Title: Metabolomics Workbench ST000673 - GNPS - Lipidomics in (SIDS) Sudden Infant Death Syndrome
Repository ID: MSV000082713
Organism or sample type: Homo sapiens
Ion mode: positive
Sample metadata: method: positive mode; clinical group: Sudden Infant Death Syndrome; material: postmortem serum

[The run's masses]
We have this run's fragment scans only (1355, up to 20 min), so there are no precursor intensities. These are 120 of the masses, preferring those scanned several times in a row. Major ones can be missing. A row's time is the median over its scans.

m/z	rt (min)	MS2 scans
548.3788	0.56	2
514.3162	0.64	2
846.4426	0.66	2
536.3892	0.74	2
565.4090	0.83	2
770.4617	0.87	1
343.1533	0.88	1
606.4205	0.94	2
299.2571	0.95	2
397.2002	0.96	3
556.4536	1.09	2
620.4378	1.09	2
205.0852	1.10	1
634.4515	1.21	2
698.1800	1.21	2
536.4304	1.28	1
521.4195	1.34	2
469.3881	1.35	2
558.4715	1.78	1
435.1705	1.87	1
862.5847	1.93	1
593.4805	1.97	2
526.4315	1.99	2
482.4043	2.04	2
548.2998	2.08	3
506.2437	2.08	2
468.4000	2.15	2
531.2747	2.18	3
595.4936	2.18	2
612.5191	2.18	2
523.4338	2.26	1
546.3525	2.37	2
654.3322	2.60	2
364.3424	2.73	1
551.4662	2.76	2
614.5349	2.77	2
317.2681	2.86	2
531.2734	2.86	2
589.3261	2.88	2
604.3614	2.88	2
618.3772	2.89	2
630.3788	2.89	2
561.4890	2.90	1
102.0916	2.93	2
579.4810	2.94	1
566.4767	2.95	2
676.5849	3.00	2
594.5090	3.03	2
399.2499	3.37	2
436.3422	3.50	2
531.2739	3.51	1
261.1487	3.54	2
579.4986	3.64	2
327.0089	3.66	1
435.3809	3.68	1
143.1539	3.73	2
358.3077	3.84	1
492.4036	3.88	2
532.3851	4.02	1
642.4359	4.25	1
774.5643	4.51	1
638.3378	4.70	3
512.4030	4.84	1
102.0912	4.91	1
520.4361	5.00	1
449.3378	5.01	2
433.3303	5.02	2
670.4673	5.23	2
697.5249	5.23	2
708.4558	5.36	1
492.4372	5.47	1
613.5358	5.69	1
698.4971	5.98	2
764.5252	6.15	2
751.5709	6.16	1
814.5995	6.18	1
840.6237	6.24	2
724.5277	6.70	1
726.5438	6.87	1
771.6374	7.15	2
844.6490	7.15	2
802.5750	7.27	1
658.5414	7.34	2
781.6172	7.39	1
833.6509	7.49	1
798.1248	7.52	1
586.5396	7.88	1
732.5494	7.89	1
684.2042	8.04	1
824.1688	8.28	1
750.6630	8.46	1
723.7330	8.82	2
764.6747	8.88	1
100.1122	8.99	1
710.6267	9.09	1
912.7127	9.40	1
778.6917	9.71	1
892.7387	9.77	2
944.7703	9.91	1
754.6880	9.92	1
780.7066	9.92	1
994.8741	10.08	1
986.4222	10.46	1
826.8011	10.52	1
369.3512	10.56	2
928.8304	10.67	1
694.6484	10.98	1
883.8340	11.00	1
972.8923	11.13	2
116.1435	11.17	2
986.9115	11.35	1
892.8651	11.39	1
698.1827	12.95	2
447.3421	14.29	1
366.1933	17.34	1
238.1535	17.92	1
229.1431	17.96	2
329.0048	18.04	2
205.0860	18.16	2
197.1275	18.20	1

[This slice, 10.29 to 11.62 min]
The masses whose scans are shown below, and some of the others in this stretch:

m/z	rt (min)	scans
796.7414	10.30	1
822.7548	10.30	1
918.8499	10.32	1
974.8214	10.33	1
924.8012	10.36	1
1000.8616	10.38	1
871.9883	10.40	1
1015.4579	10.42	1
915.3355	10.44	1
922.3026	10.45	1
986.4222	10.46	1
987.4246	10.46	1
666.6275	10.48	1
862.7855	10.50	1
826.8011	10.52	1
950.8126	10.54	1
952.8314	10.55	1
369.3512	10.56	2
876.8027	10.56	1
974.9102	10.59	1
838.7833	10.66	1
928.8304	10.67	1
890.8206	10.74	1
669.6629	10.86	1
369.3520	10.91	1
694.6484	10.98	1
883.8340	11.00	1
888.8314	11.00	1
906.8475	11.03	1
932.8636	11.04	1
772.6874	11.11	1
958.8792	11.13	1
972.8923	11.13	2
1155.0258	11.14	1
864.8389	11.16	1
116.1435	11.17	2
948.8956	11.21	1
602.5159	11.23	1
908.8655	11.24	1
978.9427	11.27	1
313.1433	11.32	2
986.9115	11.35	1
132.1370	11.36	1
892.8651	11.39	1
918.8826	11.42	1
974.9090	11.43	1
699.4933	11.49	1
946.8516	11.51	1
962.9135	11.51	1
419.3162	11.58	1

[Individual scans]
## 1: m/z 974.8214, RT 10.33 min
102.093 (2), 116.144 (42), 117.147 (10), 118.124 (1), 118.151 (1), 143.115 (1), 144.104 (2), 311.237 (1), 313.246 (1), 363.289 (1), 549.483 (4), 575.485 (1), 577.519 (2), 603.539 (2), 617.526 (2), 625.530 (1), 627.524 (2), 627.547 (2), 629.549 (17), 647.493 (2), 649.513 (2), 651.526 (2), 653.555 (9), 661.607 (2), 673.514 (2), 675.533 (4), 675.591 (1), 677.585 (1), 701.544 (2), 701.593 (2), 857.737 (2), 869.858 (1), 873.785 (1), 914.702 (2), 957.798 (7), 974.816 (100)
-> Best ion formula, uncertain: C63H108NO6+.
Peak formulas, by exact mass:
m/z 629.549 C41H73O4+
m/z 675.533 C45H71O4+
m/z 857.737 C58H97O4+
m/z 957.798 C63H105O6+
m/z 974.816 precursor

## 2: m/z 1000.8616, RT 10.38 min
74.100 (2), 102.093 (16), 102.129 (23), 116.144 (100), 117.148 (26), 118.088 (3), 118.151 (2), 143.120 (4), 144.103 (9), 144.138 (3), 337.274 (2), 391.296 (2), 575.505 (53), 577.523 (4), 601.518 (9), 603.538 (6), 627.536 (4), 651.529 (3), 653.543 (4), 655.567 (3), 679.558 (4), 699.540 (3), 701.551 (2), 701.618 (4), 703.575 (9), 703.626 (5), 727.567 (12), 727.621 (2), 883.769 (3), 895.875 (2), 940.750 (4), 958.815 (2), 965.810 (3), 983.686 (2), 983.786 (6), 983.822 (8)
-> Low-mass fragments fit 144.103 C7H14NO2+, 116.144 C7H18N+, 102.129 C6H16N+.

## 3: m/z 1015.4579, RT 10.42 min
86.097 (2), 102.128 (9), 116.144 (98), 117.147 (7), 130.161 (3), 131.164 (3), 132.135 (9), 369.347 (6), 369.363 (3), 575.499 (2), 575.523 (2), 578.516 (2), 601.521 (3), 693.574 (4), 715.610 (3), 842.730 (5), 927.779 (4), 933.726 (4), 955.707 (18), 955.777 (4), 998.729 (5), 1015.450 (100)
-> Low-mass fragments fit 116.144 C7H18N+, 102.128 C6H16N+.

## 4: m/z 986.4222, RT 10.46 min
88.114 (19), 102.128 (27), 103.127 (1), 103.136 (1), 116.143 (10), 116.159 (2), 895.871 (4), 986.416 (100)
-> Low-mass fragments fit 116.143 C7H18N+, 102.128 C6H16N+.

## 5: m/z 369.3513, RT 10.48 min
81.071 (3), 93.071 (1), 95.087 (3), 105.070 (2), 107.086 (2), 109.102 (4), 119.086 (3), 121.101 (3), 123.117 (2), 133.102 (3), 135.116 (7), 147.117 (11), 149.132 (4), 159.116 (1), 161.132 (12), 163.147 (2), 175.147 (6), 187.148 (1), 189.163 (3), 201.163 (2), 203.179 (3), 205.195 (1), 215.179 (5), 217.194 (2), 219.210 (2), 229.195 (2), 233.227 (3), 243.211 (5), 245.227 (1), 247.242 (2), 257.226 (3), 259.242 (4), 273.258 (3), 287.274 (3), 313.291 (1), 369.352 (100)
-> Composition C27H45+; not identified further.
Peak formulas, by exact mass:
m/z 93.071 C7H9+
m/z 105.070 C8H9+
m/z 107.086 C8H11+
m/z 109.102 C8H13+
m/z 119.086 C9H11+
m/z 121.101 C9H13+
m/z 123.117 C9H15+
m/z 133.102 C10H13+
m/z 135.116 C10H15+
m/z 147.117 C11H15+
m/z 149.132 C11H17+
m/z 159.116 C12H15+
m/z 161.132 C12H17+
m/z 163.147 C12H19+
m/z 187.148 C14H19+
m/z 189.163 C14H21+
m/z 201.163 C15H21+
m/z 203.179 C15H23+
m/z 205.195 C15H25+
m/z 215.179 C16H23+
m/z 217.194 C16H25+
m/z 219.210 C16H27+
m/z 229.195 C17H25+
m/z 233.227 C17H29+
m/z 243.211 C18H27+
m/z 245.227 C18H29+
m/z 247.242 C18H31+
m/z 257.226 C19H29+
m/z 259.242 C19H31+
m/z 273.258 C20H33+
m/z 287.274 C21H35+
m/z 313.291 C23H37+
m/z 369.352 precursor

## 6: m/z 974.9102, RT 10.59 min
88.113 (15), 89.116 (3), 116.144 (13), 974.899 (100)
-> Best ion formula, uncertain: C62H120NO6+.

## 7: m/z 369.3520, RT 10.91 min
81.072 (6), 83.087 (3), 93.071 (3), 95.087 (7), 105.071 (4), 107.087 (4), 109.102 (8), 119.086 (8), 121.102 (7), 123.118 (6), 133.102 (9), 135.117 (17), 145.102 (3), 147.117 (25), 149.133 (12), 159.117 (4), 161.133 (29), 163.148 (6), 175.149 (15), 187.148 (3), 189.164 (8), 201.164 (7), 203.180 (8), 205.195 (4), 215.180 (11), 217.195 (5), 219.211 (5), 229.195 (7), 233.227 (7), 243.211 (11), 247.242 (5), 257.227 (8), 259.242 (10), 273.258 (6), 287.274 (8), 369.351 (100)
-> Composition C27H45+; not identified further.
Peak formulas, by exact mass:
m/z 107.087 C8H11+
m/z 109.102 C8H13+
m/z 119.086 C9H11+
m/z 121.102 C9H13+
m/z 123.118 C9H15+
m/z 133.102 C10H13+
m/z 135.117 C10H15+
m/z 145.102 C11H13+
m/z 147.117 C11H15+
m/z 149.133 C11H17+
m/z 159.117 C12H15+
m/z 161.133 C12H17+
m/z 163.148 C12H19+
m/z 175.149 C13H19+
m/z 187.148 C14H19+
m/z 189.164 C14H21+
m/z 201.164 C15H21+
m/z 203.180 C15H23+
m/z 205.195 C15H25+
m/z 215.180 C16H23+
m/z 217.195 C16H25+
m/z 219.211 C16H27+
m/z 229.195 C17H25+
m/z 233.227 C17H29+
m/z 243.211 C18H27+
m/z 247.242 C18H31+
m/z 257.227 C19H29+
m/z 259.242 C19H31+
m/z 273.258 C20H33+
m/z 287.274 C21H35+
m/z 369.351 precursor

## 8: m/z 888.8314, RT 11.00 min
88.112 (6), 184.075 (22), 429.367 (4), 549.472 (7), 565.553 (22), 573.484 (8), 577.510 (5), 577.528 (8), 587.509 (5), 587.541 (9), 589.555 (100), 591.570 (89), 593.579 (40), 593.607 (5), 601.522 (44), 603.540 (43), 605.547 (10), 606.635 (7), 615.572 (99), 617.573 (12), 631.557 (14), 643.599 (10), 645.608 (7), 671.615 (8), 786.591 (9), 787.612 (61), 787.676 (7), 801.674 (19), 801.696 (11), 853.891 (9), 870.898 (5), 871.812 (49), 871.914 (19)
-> Best ion formula, uncertain: C57H110NO5+.
Peak formulas, by exact mass:
m/z 565.553 C37H73O3+
m/z 587.541 C39H71O3+
m/z 589.555 C39H73O3+
m/z 591.570 C39H75O3+
m/z 615.572 C41H75O3+
m/z 617.573 C40H75NO3+•
m/z 631.557 C40H73NO4+•
m/z 871.812 C57H107O5+

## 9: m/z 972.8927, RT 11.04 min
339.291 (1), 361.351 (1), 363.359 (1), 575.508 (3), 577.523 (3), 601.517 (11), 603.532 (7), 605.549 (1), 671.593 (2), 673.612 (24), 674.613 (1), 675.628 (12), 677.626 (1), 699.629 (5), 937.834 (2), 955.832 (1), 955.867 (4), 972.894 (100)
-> Lipid: TG 59:3 (C62H114O6, [M+NH4]+).
Peak formulas, by exact mass:
m/z 575.508 C37H67O4+
m/z 577.523 C37H69O4+
m/z 601.517 C39H69O4+
m/z 605.549 C39H73O4+
m/z 673.612 C44H81O4+
m/z 675.628 C44H83O4+
m/z 699.629 C46H83O4+
m/z 955.867 C62H115O6+
m/z 972.894 precursor

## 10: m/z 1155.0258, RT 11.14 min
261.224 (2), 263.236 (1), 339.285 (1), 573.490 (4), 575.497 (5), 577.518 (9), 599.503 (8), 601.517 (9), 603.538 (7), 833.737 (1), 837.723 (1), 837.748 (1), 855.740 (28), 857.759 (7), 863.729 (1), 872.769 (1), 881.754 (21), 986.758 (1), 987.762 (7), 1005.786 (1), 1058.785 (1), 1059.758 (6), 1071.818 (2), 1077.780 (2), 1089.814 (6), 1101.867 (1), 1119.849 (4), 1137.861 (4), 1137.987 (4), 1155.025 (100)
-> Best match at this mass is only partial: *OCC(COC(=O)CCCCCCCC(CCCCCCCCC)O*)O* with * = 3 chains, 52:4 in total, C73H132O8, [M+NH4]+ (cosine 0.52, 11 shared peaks).

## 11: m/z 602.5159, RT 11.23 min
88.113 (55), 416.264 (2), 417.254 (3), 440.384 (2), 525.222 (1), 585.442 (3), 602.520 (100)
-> Low-mass fragments fit 88.113 C5H14N+. Candidate ion formulas, none certain: C38H68NO4+, score 0.35.

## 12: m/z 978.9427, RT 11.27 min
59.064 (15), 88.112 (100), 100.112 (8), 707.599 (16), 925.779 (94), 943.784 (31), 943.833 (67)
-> Best ion formula, uncertain: C62H124NO6+.

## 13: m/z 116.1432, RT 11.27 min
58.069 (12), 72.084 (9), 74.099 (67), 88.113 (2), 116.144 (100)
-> Best ion formula, uncertain: C7H18N+.

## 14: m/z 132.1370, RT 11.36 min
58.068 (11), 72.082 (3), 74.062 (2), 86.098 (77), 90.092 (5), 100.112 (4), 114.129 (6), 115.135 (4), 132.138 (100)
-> No annotation.

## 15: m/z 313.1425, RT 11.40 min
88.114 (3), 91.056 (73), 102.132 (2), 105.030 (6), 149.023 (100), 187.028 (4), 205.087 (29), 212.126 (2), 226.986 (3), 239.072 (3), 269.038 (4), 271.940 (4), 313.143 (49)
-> Best ion formula, uncertain: C19H21O4+. This spectrum alone may not be enough to confirm it.
Possible structures for C19H20O4 [M+H]+ (probability):
Benzyl butyl phthalate, CCCCOC(=O)c1ccccc1C(=O)OCc1ccccc1 (0.48)
not listed (0.52)
Peak formulas, by exact mass:
m/z 149.023 C8H5O3+
m/z 205.087 C12H13O3+
m/z 313.143 precursor

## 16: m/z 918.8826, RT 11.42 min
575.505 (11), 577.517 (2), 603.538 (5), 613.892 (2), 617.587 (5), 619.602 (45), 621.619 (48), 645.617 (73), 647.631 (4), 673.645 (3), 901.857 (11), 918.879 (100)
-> Mass differences fit NH3 to 901.857. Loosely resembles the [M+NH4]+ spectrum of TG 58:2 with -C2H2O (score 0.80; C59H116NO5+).

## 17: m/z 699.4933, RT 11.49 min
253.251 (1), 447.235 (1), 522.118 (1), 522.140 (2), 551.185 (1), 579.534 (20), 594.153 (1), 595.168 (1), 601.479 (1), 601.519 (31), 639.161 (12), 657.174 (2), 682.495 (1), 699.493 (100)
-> C37H73NaO8P+; most likely C37H73O8P as [M+Na]+. No structure assigned. Likely class: Glycerophospholipids.
Peak formulas, by exact mass:
m/z 579.534 C35H72NaO4+
m/z 601.519 C37H70NaO4+
m/z 699.493 precursor

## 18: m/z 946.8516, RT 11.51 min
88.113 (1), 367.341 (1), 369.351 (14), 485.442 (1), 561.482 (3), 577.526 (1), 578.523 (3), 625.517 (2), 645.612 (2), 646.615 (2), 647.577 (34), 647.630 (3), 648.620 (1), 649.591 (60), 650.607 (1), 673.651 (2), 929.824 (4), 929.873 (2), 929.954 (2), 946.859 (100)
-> Best ion formula, uncertain: C63H112NO4+.
Possible structures for C63H108O4 [M+NH4]+ (probability):
CCCCCC=CCC=CCCCCCCCC(=O)OC(CC=CCCCCCCCC(=O)OC1CCC2(C)C(=CCC3C2CCC2(C)C(C(C)CCCC(C)C)CCC32)C1)CCCCCC (in silico) (0.20)
not listed (0.80)
Peak formulas, by exact mass:
m/z 369.351 C27H45+
m/z 647.577 C45H75O2+
m/z 649.591 C45H77O2+
m/z 946.859 precursor

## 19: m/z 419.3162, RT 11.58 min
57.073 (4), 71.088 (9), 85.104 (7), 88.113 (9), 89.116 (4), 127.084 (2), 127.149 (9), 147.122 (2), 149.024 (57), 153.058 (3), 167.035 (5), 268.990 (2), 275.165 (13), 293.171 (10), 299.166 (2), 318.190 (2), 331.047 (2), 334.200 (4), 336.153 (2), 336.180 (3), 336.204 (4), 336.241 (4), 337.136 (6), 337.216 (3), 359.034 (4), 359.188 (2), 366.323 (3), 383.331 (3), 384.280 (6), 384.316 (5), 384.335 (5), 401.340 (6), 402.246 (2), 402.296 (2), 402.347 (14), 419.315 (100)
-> C26H43O4+; most likely C26H42O4 as [M+H]+. No structure assigned.
Possible structures for C26H42O4 [M+H]+ (probability):
Diisononyl phthalate, CC(C)CCCCCCOC(=O)c1ccccc1C(=O)OCCCCCCC(C)C (0.28)
CCCCC(C)CCCOC(=O)c1ccccc1C(=O)OCCCCCCC(C)C (0.06)
bis(4,5-dimethylheptyl) benzene-1,2-dicarboxylate, CCC(C)C(C)CCCOC(=O)c1ccccc1C(=O)OCCCC(C)C(C)CC (0.05)
not listed (0.61)
Peak formulas, by exact mass:
m/z 127.149 C9H19+
m/z 149.024 C8H5O3+
m/z 167.035 C8H7O4+
m/z 275.165 C17H23O3+
m/z 419.315 precursor

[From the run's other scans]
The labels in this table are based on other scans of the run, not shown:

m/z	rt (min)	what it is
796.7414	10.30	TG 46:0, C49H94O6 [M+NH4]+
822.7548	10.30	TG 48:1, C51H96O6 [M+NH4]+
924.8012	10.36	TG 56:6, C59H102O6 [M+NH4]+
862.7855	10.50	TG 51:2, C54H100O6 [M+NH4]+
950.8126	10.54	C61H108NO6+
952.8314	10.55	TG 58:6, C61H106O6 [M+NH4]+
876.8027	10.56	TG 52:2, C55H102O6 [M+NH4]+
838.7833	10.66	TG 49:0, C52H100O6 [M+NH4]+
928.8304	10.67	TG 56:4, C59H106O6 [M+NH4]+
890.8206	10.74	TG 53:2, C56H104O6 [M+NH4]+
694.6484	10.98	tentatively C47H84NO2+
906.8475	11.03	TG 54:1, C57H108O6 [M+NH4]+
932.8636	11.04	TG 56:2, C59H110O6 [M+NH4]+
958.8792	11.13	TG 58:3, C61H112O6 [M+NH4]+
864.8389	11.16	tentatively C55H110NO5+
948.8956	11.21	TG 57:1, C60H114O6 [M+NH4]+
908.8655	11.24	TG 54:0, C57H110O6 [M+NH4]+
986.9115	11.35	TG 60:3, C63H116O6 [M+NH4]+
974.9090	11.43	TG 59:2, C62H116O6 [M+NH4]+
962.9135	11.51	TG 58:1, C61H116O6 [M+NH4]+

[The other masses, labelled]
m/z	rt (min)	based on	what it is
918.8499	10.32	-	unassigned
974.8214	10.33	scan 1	tentatively C63H108NO6+
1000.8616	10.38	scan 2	unassigned
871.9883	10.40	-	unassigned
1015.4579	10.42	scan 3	unassigned
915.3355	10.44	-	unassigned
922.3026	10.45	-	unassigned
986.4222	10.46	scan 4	unassigned
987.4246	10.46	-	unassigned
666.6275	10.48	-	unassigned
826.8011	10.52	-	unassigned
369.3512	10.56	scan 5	C27H45+
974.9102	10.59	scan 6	tentatively C62H120NO6+
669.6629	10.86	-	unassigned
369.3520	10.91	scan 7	C27H45+
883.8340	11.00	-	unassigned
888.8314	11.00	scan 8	tentatively C57H110NO5+
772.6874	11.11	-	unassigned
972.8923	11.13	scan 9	TG 59:3, C62H114O6 [M+NH4]+
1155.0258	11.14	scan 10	unassigned
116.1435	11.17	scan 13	tentatively C7H18N+
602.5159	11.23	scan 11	unassigned
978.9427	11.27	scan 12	tentatively C62H124NO6+
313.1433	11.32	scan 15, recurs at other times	tentatively C19H21O4+ (perhaps background, or a peak's tail)
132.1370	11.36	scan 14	unassigned
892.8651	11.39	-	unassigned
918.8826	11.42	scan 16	unassigned
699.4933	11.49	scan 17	probably C37H73O8P [M+Na]+
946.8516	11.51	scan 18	tentatively C63H112NO4+
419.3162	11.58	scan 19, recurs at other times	probably C26H42O4 [M+H]+ (perhaps background, or a peak's tail)